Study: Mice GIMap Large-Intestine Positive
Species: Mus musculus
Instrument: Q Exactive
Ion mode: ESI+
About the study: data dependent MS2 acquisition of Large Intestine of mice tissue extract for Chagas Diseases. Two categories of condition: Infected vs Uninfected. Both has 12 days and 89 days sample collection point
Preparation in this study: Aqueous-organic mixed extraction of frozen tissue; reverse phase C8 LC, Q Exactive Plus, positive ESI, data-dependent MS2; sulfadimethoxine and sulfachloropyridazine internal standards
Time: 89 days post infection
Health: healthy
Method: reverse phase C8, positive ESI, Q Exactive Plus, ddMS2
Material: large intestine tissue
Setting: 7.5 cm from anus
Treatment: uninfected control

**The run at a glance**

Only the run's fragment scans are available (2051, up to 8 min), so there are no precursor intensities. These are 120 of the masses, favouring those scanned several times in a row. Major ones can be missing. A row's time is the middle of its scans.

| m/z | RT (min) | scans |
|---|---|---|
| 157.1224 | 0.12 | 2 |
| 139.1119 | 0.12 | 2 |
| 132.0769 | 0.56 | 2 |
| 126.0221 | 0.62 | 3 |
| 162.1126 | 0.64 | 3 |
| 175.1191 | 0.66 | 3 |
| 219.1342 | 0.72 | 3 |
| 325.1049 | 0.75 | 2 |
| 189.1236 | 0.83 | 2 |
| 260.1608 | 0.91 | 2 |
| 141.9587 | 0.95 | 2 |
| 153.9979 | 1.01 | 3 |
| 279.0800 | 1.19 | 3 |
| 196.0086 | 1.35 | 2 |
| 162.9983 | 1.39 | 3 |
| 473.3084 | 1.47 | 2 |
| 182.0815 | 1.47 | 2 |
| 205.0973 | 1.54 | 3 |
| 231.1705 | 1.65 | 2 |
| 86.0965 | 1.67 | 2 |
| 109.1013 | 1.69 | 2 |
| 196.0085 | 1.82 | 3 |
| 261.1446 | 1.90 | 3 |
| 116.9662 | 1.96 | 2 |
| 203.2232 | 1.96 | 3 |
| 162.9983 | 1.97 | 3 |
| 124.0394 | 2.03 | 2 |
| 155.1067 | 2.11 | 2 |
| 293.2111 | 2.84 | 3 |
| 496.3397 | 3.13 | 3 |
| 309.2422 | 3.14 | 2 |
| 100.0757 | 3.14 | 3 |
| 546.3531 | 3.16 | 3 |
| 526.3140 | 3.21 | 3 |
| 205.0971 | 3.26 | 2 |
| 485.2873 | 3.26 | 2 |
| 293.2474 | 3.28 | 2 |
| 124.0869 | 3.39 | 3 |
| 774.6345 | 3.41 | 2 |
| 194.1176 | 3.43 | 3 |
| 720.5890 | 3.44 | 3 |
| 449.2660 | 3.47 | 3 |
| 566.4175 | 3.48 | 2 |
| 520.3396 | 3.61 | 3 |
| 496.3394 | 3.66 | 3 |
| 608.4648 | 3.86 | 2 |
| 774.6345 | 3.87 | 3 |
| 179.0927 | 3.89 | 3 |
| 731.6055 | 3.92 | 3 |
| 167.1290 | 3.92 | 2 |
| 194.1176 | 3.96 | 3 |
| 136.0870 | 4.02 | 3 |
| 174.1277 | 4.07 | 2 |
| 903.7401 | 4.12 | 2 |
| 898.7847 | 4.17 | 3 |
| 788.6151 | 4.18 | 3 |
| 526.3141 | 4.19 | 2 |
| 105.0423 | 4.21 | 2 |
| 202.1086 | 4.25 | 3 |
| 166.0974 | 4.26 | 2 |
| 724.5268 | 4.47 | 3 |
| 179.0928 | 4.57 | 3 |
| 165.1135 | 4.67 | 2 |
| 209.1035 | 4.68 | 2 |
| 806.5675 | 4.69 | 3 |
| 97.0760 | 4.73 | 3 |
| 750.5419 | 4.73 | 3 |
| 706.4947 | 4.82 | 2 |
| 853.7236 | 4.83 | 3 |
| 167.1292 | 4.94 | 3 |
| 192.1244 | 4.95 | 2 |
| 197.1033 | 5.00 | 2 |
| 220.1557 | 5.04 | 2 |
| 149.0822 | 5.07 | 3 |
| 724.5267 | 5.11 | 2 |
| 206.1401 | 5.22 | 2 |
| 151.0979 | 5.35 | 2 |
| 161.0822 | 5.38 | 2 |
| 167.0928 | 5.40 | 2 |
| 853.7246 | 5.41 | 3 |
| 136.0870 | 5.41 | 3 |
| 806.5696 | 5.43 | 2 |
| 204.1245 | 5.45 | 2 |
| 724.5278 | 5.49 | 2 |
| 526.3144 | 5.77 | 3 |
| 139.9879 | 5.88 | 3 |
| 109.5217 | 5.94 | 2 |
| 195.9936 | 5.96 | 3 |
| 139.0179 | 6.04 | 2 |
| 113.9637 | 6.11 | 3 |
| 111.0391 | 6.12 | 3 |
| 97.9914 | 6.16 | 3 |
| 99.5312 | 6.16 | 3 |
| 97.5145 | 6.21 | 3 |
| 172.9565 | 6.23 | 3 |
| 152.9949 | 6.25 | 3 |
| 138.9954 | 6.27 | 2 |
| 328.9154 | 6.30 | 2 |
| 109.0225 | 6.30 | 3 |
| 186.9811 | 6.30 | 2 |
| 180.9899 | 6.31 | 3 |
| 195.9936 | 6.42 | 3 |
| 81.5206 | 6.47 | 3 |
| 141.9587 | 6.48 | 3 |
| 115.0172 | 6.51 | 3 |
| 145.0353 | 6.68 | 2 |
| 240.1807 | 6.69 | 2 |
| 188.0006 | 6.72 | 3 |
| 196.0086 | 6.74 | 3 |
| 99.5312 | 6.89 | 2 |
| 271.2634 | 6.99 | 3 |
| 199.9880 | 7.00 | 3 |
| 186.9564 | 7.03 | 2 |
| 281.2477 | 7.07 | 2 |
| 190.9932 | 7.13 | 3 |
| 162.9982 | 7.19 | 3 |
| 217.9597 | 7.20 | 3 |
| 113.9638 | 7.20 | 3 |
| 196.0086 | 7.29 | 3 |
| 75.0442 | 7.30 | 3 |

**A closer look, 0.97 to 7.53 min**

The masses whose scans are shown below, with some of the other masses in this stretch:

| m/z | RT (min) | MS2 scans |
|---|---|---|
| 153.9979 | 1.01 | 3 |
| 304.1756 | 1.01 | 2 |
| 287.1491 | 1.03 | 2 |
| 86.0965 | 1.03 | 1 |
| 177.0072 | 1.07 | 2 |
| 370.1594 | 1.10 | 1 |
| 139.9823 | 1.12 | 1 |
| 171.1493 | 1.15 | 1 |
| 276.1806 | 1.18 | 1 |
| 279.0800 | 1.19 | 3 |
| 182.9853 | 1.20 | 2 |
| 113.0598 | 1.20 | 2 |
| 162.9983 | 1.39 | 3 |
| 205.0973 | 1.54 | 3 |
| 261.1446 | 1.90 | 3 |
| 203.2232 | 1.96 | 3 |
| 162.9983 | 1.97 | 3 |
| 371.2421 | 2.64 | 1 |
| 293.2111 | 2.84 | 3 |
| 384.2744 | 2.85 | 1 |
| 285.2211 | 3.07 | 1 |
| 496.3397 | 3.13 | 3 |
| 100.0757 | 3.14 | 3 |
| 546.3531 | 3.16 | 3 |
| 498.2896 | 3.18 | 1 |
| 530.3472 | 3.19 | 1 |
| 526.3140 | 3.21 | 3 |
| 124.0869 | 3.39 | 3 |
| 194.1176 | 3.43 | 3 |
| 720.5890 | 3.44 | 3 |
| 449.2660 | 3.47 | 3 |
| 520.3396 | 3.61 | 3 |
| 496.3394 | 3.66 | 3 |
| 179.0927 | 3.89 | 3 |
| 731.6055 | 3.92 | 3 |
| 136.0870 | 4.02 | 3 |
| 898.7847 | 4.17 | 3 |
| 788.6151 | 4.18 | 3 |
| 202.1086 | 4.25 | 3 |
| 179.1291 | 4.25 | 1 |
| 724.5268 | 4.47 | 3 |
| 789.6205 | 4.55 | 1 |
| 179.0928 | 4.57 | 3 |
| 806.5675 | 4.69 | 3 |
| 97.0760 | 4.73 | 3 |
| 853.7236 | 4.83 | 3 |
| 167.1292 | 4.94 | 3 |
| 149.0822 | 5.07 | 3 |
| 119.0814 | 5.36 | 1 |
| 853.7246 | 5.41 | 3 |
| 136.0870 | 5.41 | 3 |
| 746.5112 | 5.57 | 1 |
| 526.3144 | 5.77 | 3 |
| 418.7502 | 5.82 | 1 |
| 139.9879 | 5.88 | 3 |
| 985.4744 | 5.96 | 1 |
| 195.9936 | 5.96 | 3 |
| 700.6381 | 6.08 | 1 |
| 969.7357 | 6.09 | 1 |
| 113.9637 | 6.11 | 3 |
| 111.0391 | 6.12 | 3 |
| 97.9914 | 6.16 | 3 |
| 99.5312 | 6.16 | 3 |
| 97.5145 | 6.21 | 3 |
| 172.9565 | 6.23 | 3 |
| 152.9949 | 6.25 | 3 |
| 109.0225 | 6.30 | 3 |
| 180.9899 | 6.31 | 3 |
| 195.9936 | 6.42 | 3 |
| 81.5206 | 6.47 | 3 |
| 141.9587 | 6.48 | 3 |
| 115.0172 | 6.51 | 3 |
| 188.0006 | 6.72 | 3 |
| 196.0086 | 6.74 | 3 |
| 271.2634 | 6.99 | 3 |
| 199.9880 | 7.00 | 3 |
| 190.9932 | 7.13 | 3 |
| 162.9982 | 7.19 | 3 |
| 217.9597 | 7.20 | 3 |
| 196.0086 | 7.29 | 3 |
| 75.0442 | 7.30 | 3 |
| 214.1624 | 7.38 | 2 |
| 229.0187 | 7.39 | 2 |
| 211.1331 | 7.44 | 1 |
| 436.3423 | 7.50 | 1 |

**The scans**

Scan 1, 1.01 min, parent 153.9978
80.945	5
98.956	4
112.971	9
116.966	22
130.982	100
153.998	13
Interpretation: Reads as inorganic or metal-containing ion.

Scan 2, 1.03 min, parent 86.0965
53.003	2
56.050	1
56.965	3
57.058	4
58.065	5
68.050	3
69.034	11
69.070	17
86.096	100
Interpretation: C5H12N+; most likely C5H11N as [M+H]+. No structure assigned.
Peak assignments:
- 86.096: C5H12N+ precursor
- 69.070: C5H9+ loss of NH3
- 58.065: C3H8N+ loss of C2H4
- 56.050: C3H6N+ loss of C2H6
Chance of each structure for C5H11N [M+H]+:
- pentan-2-imine, CCCC(C)=N: 0.11
- Piperidine, C1CCNCC1: 0.10
- something else: 0.79

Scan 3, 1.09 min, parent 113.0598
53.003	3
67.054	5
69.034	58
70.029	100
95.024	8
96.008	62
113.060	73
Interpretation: The ion is C6H9O2+. Possibly formed in the source.

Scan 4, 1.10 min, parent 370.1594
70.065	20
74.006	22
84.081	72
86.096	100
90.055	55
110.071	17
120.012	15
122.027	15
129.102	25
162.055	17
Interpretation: C14H25N3NaO7+; most likely C14H25N3O7 as [M+Na]+. No structure assigned. Another ion of the same compound would help confirm this.
Peak assignments:
- 162.055: C9H8NO2+
- 129.102: C6H13N2O+
- 110.071: C5H8N3+
- 90.055: C3H8NO2+
- 86.096: C5H12N+
- 84.081: C5H10N+
- 70.065: C4H8N+

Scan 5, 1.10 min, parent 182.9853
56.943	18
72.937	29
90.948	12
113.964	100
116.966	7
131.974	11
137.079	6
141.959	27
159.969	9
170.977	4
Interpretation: Reads as inorganic or metal-containing ion.

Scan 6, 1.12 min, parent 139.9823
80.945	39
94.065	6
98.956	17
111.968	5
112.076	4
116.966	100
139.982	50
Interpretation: Reads as inorganic or metal-containing ion.

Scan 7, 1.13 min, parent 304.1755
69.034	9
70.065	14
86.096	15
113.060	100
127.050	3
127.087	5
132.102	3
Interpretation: [M+NH4]+ of C14H22O6, probably C=C(C)C(=O)OCCOCCOCCOC(=O)C(=C)C. Likely class: Carboxylic acids and derivatives.
Peak assignments:
- 113.060: C6H9O2+
- 69.034: C4H5O+
Chance of each structure for C14H22O6 [M+NH4]+:
- C=C(C)C(=O)OCCOCCOCCOC(=O)C(=C)C: 0.73
- something else: 0.27

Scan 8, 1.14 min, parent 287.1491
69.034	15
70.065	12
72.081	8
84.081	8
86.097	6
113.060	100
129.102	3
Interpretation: Elutes with scan 7, and the two masses fit one molecule, C14H22O6, as [M+NH4]+ there and [M+H]+ here. Without that clue: Low-mass fragments fit 113.060 C6H9O2+, 86.097 C5H12N+, 84.081 C5H10N+, 72.081 C4H10N+, 70.065 C4H8N+, 69.034 C4H5O+. Tentative formulas, best first: C15H19N4O2+ 0.21. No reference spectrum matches.

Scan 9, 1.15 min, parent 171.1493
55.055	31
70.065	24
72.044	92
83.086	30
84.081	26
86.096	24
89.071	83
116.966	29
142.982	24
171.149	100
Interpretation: C9H19N2O+; most likely C9H18N2O as [M+H]+. No structure assigned.
Peak assignments:
- 171.149: C9H19N2O+ precursor
- 89.071: C3H9N2O+ loss of C6H10
- 86.096: C5H12N+ loss of C4H7NO
- 84.081: C5H10N+ loss of C4H9NO
- 83.086: C6H11+ loss of C3H8N2O
- 72.044: C3H6NO+ loss of C6H13N
- 70.065: C4H8N+
- 55.055: C4H7+
Chance of each structure for C9H18N2O [M+H]+:
- 3-Cyclohexyl-1,1-dimethylurea, CN(C)C(=O)NC1CCCCC1: 0.26
- [(E)-hex-2-enyl] N,N-dimethylcarbamimidate, CCCC=CCOC(=N)N(C)C: 0.05
- something else: 0.69

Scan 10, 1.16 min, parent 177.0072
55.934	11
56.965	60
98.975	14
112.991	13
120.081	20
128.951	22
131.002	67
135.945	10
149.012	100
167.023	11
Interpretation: Reads as inorganic or metal-containing ion.

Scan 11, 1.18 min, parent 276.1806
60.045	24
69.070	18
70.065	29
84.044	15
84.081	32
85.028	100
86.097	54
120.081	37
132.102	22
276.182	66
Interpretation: A weak lead: CAR 6:0;O, C13H25NO5, [M+H]+.
Peak assignments:
- 276.182: C13H26NO5+ precursor
- 132.102: C6H14NO2+
- 120.081: C8H10N+
- 86.097: C5H12N+
- 85.028: C4H5O2+
- 84.081: C5H10N+
- 84.044: C4H6NO+
- 70.065: C4H8N+
- 69.070: C5H9+
- 60.045: C2H6NO+

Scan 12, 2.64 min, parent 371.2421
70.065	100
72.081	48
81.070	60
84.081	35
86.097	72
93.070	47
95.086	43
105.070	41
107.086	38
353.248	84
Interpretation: Low-mass fragments fit 107.086 C8H11+, 105.070 C8H9+, 95.086 C7H11+, 93.070 C7H9+, 86.097 C5H12N+, 84.081 C5H10N+, 81.070 C6H9+, 72.081 C4H10N+, 70.065 C4H8N+. Formula: undetermined. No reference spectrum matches.

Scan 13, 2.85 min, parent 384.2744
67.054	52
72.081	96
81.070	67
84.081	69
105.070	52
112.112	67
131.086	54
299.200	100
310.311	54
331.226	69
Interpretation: Tentative composition C21H38NO5+.
Peak assignments:
- 331.226: C21H31O3+ loss of 2 H2O + NH3
- 299.200: C20H27O2+
- 131.086: C10H11+
- 105.070: C8H9+
- 81.070: C6H9+
- 67.054: C5H7+

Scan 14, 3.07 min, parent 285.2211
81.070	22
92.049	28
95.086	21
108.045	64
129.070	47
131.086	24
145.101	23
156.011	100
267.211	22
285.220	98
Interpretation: The ion is C20H29O+.
Peak assignments:
- 285.220: C20H29O+ precursor
- 267.211: C20H27+ loss of H2O
- 145.101: C11H13+
- 131.086: C10H11+
- 129.070: C10H9+
- 95.086: C7H11+
- 81.070: C6H9+

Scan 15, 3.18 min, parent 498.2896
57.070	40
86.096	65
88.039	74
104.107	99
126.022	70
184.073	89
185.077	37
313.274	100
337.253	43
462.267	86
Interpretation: Precursor loses 2 H2O to 462.267. Low-mass fragments fit 104.107 C5H14NO+, 88.039 C3H6NO2+, 86.096 C5H12N+, 57.070 C4H9+. Formula: undetermined. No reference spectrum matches.

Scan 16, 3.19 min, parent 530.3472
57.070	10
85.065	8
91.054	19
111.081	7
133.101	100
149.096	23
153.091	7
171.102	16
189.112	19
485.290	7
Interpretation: C31H48NO6+; most likely C31H44O6 as [M+NH4]+. No structure assigned. Likely class: Benzene and substituted derivatives.
Peak assignments:
- 485.290: C29H41O6+ loss of C2H7N
- 189.112: C9H17O4+
- 171.102: C9H15O3+
- 153.091: C9H13O2+
- 149.096: C10H13O+
- 133.101: C10H13+
- 111.081: C7H11O+
- 91.054: C7H7+
- 85.065: C5H9O+
- 57.070: C4H9+

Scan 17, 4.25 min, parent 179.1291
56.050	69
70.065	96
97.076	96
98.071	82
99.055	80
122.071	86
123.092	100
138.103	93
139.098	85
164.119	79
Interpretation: The ion is C9H15N4+. A better scan would help confirm this.
Peak assignments:
- 139.098: C6H11N4+ loss of C3H4
- 138.103: C7H12N3+ loss of C2H3N
- 123.092: C7H11N2+ loss of C2H4N2
- 122.071: C6H8N3+ loss of C3H7N
- 98.071: C4H8N3+ loss of C5H7N
- 97.076: C5H9N2+ loss of C4H6N2
- 70.065: C4H8N+
- 56.050: C3H6N+

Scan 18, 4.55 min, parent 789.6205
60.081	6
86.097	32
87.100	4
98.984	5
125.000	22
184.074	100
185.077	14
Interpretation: Probably PC 36:1, C44H86NO8P, as [M+H]+. What was isolated is the M+1 isotope of that ion.

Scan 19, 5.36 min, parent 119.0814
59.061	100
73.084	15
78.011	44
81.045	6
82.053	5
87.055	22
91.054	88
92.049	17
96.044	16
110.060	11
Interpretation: Tentative composition C4H11N2O2+.

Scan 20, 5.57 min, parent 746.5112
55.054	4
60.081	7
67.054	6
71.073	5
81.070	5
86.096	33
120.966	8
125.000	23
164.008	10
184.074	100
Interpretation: Tentative composition C41H74NNaO7P+. Likely class: Glycerophospholipids. A better scan would help confirm this.
Peak assignments:
- 164.008: C2H8NNaO4P+
- 86.096: C5H12N+
- 81.070: C6H9+
- 67.054: C5H7+
- 60.081: C3H10N+
- 55.054: C4H7+

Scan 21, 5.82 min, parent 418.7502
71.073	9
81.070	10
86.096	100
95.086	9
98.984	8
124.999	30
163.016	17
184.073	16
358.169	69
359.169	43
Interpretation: Low-mass fragments fit 95.086 C7H11+, 86.096 C5H12N+, 81.070 C6H9+. Formula: undetermined. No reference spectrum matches.

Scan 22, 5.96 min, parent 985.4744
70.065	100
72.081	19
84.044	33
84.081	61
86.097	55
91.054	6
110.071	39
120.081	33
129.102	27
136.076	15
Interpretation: Low-mass fragments fit 136.076 C8H10NO+, 129.102 C6H13N2O+, 120.081 C8H10N+, 110.071 C5H8N3+, 91.054 C7H7+, 86.097 C5H12N+, 84.081 C5H10N+, 84.044 C4H6NO+, 72.081 C4H10N+, 70.065 C4H8N+. Formula: undetermined. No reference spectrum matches.

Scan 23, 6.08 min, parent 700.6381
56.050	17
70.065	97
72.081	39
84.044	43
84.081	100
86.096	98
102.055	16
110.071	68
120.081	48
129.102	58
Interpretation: Low-mass fragments fit 129.102 C6H13N2O+, 120.081 C8H10N+, 110.071 C5H8N3+, 102.055 C4H8NO2+, 86.096 C5H12N+, 84.081 C5H10N+, 84.044 C4H6NO+, 72.081 C4H10N+, 70.065 C4H8N+, 56.050 C3H6N+. Tentative formulas, best first: C44H82N3O3+ 0.10. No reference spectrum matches.

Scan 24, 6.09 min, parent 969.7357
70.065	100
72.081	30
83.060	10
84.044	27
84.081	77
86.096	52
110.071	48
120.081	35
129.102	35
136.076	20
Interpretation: Low-mass fragments fit 136.076 C8H10NO+, 129.102 C6H13N2O+, 120.081 C8H10N+, 110.071 C5H8N3+, 86.096 C5H12N+, 84.081 C5H10N+, 84.044 C4H6NO+, 83.060 C4H7N2+, 72.081 C4H10N+, 70.065 C4H8N+. Formula: undetermined. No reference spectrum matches.

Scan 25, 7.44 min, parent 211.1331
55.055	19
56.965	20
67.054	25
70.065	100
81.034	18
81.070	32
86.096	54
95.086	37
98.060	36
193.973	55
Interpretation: Low-mass fragments fit 95.086 C7H11+, 86.096 C5H12N+, 81.070 C6H9+, 81.034 C5H5O+, 67.054 C5H7+, 55.055 C4H7+. Formula: undetermined. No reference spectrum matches.

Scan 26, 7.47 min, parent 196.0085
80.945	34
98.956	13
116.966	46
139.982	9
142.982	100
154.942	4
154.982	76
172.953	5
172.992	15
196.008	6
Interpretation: Reads as inorganic or metal-containing ion.

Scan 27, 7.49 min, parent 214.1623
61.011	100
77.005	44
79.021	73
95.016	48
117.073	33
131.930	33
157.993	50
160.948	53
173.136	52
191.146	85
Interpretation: Tentative composition C12H24NS+. The call may need more than this one scan. Much of the strong signal is not assigned to this ion.

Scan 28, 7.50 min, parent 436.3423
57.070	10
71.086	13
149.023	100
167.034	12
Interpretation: C26H46NO4+; most likely C26H42O4 as [M+NH4]+. No structure assigned. Likely class: Benzene and substituted derivatives.
Peak assignments:
- 167.034: C8H7O4+
- 149.023: C8H5O3+
- 71.086: C5H11+
- 57.070: C4H9+
Chance of each structure for C26H42O4 [M+NH4]+:
- Dinonyl phthalate, CCCCCCCCCOC(=O)c1ccccc1C(=O)OCCCCCCCCC: 0.11
- Octyl decyl phthalate, CCCCCCCCCCOC(=O)c1ccccc1C(=O)OCCCCCCCC: 0.05
- 1-O-heptyl 2-O-undecyl benzene-1,2-dicarboxylate, CCCCCCCCCCCOC(=O)c1ccccc1C(=O)OCCCCCCC: 0.04
- bis(2-ethylheptyl) benzene-1,2-dicarboxylate, CCCCCC(CC)COC(=O)c1ccccc1C(=O)OCC(CC)CCCCC: 0.03
- something else: 0.77

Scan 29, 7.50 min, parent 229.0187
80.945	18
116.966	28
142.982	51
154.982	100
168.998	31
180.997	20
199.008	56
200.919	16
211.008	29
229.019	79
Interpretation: Precursor loses H2O to 211.008, CH2O to 199.008, C2H4O2 to 168.998. Formula: undetermined. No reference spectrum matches.

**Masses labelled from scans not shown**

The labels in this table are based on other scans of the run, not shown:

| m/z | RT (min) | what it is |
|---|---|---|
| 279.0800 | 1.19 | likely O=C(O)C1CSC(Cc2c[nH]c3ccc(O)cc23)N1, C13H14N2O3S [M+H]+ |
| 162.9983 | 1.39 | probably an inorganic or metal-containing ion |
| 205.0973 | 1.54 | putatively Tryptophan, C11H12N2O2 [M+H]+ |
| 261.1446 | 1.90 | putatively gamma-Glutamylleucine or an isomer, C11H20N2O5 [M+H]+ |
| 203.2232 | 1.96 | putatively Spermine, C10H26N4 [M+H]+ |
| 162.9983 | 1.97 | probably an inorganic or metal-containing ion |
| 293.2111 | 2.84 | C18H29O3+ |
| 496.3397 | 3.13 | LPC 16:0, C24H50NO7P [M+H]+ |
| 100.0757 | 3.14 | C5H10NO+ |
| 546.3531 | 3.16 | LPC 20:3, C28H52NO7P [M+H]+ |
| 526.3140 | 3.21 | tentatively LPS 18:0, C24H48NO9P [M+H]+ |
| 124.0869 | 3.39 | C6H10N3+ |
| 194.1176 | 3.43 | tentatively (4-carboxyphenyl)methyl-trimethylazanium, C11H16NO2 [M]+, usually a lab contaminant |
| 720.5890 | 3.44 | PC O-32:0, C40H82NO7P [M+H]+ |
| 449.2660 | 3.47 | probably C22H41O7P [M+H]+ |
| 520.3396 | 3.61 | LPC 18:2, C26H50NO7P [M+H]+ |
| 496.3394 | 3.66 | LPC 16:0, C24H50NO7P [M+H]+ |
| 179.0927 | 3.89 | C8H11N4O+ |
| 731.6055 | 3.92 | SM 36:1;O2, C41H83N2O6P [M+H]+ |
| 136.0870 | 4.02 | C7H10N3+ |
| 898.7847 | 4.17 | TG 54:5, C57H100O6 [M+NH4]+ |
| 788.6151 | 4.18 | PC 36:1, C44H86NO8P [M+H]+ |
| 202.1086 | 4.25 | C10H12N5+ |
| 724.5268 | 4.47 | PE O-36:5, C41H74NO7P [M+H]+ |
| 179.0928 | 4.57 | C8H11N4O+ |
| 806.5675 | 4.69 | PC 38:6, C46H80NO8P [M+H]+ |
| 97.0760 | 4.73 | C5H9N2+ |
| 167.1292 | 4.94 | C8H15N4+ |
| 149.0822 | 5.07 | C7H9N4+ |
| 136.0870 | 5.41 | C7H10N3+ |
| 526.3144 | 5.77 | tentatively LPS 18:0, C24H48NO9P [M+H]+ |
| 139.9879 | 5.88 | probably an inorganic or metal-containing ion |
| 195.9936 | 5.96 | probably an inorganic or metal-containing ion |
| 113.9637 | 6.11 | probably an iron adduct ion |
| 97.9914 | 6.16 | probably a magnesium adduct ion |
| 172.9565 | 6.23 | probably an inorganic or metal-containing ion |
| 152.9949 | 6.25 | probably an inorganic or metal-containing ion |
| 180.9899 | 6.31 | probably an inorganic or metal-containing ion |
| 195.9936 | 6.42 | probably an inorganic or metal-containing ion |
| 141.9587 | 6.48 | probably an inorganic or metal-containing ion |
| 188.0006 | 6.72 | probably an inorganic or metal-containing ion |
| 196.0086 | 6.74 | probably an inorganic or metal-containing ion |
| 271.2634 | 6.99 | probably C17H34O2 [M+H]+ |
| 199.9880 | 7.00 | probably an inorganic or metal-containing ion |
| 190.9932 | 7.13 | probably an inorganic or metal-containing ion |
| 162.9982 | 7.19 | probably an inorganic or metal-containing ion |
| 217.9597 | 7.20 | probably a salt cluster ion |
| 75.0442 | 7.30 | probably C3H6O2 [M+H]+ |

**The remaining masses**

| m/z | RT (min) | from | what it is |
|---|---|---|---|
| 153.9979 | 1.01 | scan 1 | probably an inorganic or metal-containing ion |
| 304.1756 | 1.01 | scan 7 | likely C=C(C)C(=O)OCCOCCOCCOC(=O)C(=C)C, C14H22O6 [M+NH4]+, usually a lab contaminant |
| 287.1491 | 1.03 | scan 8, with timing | probably [M+H]+ of the molecule that gives 304.1756 (likely C=C(C)C(=O)OCCOCCOCCOC(=O)C(=C)C), usually a lab contaminant |
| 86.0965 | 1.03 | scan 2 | probably C5H11N [M+H]+ |
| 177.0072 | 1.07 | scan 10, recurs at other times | probably an inorganic or metal-containing ion (perhaps background, or a peak's tail) |
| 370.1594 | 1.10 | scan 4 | probably C14H25N3O7 [M+Na]+ |
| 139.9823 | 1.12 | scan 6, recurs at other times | probably an inorganic or metal-containing ion (perhaps background, or a peak's tail) |
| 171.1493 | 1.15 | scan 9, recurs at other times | probably C9H18N2O [M+H]+ (perhaps background, or a peak's tail) |
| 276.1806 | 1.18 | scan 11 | tentatively CAR 6:0;O, C13H25NO5 [M+H]+ |
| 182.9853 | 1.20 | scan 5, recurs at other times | probably an inorganic or metal-containing ion (perhaps background, or a peak's tail) |
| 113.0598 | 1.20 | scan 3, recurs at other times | probably C6H9O2+ (perhaps background, or a peak's tail) |
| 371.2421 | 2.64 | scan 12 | unlabelled |
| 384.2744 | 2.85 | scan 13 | tentatively C21H38NO5+ |
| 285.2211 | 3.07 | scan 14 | C20H29O+ |
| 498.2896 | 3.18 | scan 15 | unlabelled |
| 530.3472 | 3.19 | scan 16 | probably C31H44O6 [M+NH4]+ |
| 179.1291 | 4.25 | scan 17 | probably C9H15N4+ |
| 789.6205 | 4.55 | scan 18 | perhaps an isotope peak of C44H87NO8P+ |
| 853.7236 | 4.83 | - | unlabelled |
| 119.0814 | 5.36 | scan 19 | tentatively C4H11N2O2+ |
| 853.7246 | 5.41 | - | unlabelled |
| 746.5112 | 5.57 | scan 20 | tentatively C41H74NNaO7P+ |
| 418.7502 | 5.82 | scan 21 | unlabelled |
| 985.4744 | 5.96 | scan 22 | unlabelled |
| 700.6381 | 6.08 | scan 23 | unlabelled |
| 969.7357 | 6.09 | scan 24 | unlabelled |
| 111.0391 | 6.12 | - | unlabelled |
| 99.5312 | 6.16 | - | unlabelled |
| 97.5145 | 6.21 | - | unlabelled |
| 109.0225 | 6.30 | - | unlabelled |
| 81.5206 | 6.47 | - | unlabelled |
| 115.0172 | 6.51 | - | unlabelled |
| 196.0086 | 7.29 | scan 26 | probably an inorganic or metal-containing ion |
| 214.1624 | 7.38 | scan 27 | tentatively C12H24NS+ (the spectrum may be mixed) |
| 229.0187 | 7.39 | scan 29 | unlabelled |
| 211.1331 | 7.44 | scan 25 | unlabelled |
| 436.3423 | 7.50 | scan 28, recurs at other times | probably C26H42O4 [M+NH4]+ (perhaps background, or a peak's tail) |

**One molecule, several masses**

- At 1.01 min, 2 masses probably come from one molecule, likely C=C(C)C(=O)OCCOCCOCCOC(=O)C(=C)C (C14H22O6), usually a lab contaminant: 304.1756 [M+NH4]+ and 287.1491 [M+H]+.